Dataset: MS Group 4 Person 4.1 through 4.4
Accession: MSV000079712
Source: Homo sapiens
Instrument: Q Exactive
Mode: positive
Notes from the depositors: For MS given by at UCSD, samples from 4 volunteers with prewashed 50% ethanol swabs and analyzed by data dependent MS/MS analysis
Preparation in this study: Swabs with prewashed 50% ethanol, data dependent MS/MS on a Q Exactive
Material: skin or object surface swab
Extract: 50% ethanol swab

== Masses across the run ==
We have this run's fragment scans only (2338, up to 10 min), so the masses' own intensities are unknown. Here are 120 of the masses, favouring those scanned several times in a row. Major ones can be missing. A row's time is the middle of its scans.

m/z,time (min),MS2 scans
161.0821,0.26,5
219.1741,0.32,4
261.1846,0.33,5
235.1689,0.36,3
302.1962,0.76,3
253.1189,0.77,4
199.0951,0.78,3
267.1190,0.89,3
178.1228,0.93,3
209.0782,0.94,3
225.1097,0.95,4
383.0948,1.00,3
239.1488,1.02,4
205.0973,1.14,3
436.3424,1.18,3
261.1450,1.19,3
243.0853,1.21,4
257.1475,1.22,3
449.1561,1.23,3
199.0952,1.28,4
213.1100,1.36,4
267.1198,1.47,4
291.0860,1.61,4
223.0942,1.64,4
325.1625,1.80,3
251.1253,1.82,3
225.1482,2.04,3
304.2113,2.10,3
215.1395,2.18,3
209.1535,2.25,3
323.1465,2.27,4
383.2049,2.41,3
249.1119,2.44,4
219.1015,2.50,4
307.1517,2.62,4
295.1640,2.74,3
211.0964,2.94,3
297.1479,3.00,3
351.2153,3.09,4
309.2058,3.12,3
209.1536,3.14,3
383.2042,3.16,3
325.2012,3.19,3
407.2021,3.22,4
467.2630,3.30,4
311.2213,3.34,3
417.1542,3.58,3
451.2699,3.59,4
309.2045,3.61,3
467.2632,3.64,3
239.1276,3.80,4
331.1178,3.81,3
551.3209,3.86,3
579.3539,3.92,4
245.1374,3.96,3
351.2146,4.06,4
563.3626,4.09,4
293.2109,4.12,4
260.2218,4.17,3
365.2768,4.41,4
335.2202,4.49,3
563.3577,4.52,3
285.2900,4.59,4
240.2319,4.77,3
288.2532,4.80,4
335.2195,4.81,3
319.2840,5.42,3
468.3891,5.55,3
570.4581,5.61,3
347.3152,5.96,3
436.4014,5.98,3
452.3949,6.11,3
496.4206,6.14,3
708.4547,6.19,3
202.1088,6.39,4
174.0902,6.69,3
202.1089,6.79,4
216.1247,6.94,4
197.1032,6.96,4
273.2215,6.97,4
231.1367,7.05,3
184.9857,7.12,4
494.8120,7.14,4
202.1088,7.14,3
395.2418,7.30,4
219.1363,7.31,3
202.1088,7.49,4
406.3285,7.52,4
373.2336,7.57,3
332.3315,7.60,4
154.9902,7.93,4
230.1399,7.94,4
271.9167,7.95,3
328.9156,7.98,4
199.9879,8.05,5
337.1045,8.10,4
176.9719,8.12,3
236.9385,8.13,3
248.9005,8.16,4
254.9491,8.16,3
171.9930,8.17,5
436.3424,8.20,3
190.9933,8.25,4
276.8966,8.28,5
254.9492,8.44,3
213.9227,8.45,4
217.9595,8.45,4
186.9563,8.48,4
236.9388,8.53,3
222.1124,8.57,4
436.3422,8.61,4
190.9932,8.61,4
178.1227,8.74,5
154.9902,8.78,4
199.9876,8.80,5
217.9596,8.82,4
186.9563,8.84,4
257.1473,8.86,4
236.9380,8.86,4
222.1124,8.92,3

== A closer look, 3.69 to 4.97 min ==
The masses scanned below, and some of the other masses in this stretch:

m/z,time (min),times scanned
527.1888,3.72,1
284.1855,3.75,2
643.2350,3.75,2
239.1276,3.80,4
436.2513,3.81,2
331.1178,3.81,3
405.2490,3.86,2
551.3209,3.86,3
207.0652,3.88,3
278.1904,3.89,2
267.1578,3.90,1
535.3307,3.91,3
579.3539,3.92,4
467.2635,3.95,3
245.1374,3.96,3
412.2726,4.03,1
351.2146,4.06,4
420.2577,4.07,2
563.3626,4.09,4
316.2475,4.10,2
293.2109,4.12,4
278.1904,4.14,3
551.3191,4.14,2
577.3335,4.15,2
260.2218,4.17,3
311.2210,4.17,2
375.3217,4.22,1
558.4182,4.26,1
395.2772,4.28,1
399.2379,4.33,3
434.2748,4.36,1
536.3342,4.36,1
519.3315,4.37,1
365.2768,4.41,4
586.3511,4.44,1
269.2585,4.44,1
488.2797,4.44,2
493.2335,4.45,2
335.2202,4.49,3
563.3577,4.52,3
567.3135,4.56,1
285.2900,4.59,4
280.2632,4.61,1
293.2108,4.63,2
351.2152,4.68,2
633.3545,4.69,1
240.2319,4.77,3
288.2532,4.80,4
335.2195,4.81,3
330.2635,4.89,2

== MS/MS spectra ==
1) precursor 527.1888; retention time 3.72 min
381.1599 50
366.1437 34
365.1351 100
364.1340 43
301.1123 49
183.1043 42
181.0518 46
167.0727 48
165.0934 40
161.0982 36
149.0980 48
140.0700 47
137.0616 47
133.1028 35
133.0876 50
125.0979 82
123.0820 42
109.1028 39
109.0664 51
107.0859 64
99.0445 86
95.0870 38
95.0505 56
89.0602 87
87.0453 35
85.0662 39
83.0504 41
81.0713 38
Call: Low-mass fragments fit 107.0859 C8H11+, 99.0445 C5H7O2+, 89.0602 C4H9O2+. No formula scored well. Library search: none.

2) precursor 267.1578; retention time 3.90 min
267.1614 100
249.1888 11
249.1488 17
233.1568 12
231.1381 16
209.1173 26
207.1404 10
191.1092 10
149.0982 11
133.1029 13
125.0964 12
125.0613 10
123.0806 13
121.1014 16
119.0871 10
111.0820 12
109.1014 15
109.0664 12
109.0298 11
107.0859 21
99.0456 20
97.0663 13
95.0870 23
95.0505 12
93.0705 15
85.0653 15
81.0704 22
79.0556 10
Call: Losses from the precursor: H2O to 249.1488, 2 H2O to 231.1381. Low-mass fragments fit 125.0964 C8H13O+, 123.0806 C8H11O+, 121.1014 C9H13+, 109.1014 C8H13+, 107.0859 C8H11+, 93.0705 C7H9+, 85.0653 C5H9O+, 81.0704 C6H9+. No formula scored well. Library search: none.

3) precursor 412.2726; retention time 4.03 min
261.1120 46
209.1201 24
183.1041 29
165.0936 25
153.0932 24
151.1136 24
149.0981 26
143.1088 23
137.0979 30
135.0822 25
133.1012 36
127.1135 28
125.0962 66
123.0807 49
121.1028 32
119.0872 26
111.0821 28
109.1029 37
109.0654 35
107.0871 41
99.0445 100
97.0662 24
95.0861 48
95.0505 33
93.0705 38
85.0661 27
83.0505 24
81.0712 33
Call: Low-mass fragments fit 133.1012 C10H13+, 125.0962 C8H13O+, 123.0807 C8H11O+, 109.0654 C7H9O+, 99.0445 C5H7O2+, 95.0861 C7H11+, 93.0705 C7H9+. No formula scored well. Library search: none.

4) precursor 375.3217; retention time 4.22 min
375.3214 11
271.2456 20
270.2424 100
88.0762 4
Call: [M+H]+ of C20H42N2O4; a weak lead is CCCCCCCCCCCC(=O)N(CCO)CCN(CCO)CCO or something close to it.
Fragment ions:
- 375.3214: precursor
- 270.2424: C16H32NO2+

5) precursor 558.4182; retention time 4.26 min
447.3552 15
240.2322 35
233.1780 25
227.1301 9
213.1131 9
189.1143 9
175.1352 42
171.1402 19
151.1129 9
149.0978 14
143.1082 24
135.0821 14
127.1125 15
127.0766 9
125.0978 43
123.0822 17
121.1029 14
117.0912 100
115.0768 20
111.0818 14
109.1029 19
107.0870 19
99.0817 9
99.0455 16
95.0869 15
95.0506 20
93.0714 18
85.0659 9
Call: Ion formula probably C27H60NO10+. This scan alone may not settle the call.

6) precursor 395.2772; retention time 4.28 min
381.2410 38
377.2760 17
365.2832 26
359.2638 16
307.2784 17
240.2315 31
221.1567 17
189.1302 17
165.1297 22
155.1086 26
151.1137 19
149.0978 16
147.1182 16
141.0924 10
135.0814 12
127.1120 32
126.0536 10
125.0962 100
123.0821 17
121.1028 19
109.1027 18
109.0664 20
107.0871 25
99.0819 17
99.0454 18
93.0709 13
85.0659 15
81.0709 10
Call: Low-mass fragments fit 127.1120 C8H15O+, 125.0962 C8H13O+. No formula scored well. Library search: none.

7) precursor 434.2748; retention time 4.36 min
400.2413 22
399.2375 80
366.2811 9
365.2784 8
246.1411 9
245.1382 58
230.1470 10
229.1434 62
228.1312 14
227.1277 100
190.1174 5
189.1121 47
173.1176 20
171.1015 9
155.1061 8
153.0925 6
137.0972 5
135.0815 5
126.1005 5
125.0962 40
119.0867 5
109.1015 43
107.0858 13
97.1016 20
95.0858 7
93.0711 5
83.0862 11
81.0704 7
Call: C21H40NO8+; most likely C21H36O8 as [M+NH4]+. No structure assigned.
Fragment ions:
- 399.2375: C21H35O7+
- 245.1382: C12H21O5+
- 229.1434: C12H21O4+
- 227.1277: C12H19O4+
- 189.1121: C9H17O4+
- 173.1176: C9H17O3+
- 171.1015: C9H15O3+
- 155.1061: C9H15O2+
- 135.0815: C9H11O+
- 125.0962: C8H13O+
- 109.1015: C8H13+
- 107.0858: C8H11+
- 97.1016: C7H13+
- 95.0858: C7H11+
- 83.0862: C6H11+
- 81.0704: C6H9+

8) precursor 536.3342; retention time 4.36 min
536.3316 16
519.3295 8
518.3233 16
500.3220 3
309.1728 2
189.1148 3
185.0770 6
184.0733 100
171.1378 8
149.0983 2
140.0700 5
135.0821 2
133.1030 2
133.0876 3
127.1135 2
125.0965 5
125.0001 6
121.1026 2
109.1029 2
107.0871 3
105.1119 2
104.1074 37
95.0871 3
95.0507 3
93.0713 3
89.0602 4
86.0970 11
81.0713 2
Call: A weak lead: LPC 18:2;O, C26H50NO8P, [M+H]+.
Fragment ions:
- 536.3316: precursor
- 518.3233: C26H49NO7P+
- 184.0733: C5H15NO4P+
- 171.1378: C10H19O2+
- 140.0700: C7H10NO2+
- 125.0965: C8H13O+
- 125.0001: C2H6O4P+
- 104.1074: C5H14NO+
- 86.0970: C5H12N+

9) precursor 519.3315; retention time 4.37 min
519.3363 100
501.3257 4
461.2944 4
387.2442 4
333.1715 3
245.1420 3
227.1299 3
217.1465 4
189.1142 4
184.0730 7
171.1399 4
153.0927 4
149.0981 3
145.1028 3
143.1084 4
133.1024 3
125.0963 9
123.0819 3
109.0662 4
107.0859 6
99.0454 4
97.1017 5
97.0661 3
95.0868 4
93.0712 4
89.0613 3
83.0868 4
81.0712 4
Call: Low-mass fragments fit 125.0963 C8H13O+, 107.0859 C8H11+, 97.1017 C7H13+. No formula scored well. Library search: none.

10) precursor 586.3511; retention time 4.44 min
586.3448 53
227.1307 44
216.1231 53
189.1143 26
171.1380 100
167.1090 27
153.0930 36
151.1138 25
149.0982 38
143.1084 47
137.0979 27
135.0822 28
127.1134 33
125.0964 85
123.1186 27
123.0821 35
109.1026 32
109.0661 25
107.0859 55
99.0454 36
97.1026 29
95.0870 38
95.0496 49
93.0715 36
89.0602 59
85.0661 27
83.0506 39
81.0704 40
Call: Low-mass fragments fit 171.1380 C10H19O2+, 125.0964 C8H13O+, 107.0859 C8H11+, 95.0496 C6H7O+, 89.0602 C4H9O2+, 81.0704 C6H9+. No formula scored well. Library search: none.

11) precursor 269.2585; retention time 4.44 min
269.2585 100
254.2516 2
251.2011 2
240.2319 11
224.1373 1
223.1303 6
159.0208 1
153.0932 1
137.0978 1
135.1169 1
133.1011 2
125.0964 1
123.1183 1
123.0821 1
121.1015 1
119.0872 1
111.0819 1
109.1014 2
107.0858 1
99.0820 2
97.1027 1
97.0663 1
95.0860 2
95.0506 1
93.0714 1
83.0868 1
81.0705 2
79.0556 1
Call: Ion formula probably C16H33N2O+. Another ion of the same compound would help confirm this.
Fragment ions:
- 269.2585: precursor
- 240.2319: C15H30NO+
- 135.1169: C10H15+
- 133.1011: C10H13+
- 125.0964: C8H13O+
- 121.1015: C9H13+
- 109.1014: C8H13+
- 107.0858: C8H11+
- 95.0860: C7H11+
- 81.0705: C6H9+

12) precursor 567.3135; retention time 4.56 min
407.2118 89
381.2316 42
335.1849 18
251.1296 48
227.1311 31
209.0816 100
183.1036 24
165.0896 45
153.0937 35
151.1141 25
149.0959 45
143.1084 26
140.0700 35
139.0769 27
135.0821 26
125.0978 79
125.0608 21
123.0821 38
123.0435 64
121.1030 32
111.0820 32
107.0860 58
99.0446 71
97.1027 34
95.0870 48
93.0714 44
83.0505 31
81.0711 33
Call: Low-mass fragments fit 149.0959 C10H13O+, 107.0860 C8H11+, 99.0446 C5H7O2+. No formula scored well. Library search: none.

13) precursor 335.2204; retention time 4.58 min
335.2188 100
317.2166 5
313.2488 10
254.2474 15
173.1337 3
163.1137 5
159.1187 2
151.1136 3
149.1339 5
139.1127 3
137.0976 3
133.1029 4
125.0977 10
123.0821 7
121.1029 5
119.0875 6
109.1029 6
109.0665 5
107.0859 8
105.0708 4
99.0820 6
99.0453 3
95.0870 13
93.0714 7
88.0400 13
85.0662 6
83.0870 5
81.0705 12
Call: Low-mass fragments fit 107.0859 C8H11+, 88.0400 C3H6NO2+, 81.0705 C6H9+. No formula scored well. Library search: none.

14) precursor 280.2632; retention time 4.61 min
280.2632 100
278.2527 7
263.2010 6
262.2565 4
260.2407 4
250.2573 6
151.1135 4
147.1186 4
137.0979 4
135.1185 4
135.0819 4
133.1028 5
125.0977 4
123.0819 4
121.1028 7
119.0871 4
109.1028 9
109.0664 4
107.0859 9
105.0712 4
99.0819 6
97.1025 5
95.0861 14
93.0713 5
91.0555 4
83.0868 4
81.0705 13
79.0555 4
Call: A weak lead: FA 18:2 amide, C18H33NO, [M+H]+.

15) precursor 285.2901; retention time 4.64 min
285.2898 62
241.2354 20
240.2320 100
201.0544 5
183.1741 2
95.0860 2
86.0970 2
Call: Likely N-[3-(Dimethylamino)propyl]dodecanamide, CCCCCCCCCCCC(=O)NCCCN(C)C or a close isomer (C17H36N2O, [M+H]+). Class: Fatty Acyls.
Fragment ions:
- 285.2898: precursor
- 240.2320: C15H30NO+

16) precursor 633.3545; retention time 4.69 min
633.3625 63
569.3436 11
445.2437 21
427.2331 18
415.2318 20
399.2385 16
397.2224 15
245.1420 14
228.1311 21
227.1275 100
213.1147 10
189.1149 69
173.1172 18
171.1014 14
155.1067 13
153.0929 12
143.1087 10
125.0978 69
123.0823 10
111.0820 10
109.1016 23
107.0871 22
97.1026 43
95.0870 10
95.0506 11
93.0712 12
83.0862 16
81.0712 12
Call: Low-mass fragments fit 173.1172 C9H17O3+, 171.1014 C9H15O3+, 155.1067 C9H15O2+, 109.1016 C8H13+, 83.0862 C6H11+. No formula scored well. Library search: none.

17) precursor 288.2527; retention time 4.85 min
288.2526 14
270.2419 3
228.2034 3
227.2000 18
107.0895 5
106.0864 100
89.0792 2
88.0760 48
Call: Composition C16H34NO3+; not identified further. Class: Fatty Acyls.
Fragment ions:
- 288.2526: precursor
- 227.2000: C14H27O2+
- 106.0864: C4H12NO2+
- 88.0760: C4H10NO+

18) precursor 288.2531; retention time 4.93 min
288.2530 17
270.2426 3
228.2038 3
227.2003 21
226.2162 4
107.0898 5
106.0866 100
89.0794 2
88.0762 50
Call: Composition C16H34NO3+; not identified further. Class: Fatty Acyls.
Fragment ions:
- 288.2530: precursor
- 227.2003: C14H27O2+
- 106.0866: C4H12NO2+
- 88.0762: C4H10NO+

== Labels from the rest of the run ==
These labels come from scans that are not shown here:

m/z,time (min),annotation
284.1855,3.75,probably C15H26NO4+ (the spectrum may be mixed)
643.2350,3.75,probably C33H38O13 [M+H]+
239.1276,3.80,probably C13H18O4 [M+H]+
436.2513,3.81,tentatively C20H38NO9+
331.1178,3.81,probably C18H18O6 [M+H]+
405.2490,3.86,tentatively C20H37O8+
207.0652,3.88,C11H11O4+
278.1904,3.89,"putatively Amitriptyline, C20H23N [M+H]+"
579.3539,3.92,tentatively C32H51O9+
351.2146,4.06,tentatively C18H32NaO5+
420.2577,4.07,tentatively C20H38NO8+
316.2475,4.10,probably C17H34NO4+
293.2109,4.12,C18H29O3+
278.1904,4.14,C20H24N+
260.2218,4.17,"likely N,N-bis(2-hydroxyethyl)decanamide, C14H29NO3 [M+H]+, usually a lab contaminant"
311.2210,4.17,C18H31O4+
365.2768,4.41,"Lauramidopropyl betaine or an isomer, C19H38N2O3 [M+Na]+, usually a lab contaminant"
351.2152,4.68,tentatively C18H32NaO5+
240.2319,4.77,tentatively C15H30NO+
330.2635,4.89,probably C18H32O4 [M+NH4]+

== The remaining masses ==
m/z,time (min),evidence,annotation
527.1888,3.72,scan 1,unknown
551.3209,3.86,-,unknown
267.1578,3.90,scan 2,unknown
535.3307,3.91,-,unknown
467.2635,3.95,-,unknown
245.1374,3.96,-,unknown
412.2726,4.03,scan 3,unknown
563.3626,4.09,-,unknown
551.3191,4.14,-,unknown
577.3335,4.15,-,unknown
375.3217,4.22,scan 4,"tentatively CCCCCCCCCCCC(=O)N(CCO)CCN(CCO)CCO or an isomer, C20H42N2O4 [M+H]+, usually a lab contaminant"
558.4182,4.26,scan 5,tentatively C27H60NO10+
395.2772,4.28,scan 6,unknown
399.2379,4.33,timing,probably [M+H-H2O]+ of the molecule that gives 434.2748 (C21H36O8)
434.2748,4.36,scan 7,probably C21H36O8 [M+NH4]+
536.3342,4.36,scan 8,"tentatively LPC 18:2;O, C26H50NO8P [M+H]+"
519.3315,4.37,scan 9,unknown
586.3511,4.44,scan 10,unknown
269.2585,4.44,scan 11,tentatively C16H33N2O+
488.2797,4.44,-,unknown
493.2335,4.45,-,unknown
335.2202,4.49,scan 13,unknown
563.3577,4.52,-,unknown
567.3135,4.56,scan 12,unknown
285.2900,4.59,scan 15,"likely N-[3-(Dimethylamino)propyl]dodecanamide or an isomer, C17H36N2O [M+H]+, usually a lab contaminant"
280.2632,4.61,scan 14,"tentatively FA 18:2 amide, C18H33NO [M+H]+"
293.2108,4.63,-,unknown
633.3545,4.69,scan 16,unknown
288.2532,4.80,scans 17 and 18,C16H34NO3+
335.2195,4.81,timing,probably [M+Na]+ of the molecule that gives 330.2635 (C18H32O4)

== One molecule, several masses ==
- At 4.36 min, 2 masses probably come from one molecule, C21H36O8: 434.2748 [M+NH4]+ and 399.2379 [M+H-H2O]+.
- At 4.89 min, 2 masses probably come from one molecule, C18H32O4: 330.2635 [M+NH4]+ and 335.2195 [M+Na]+.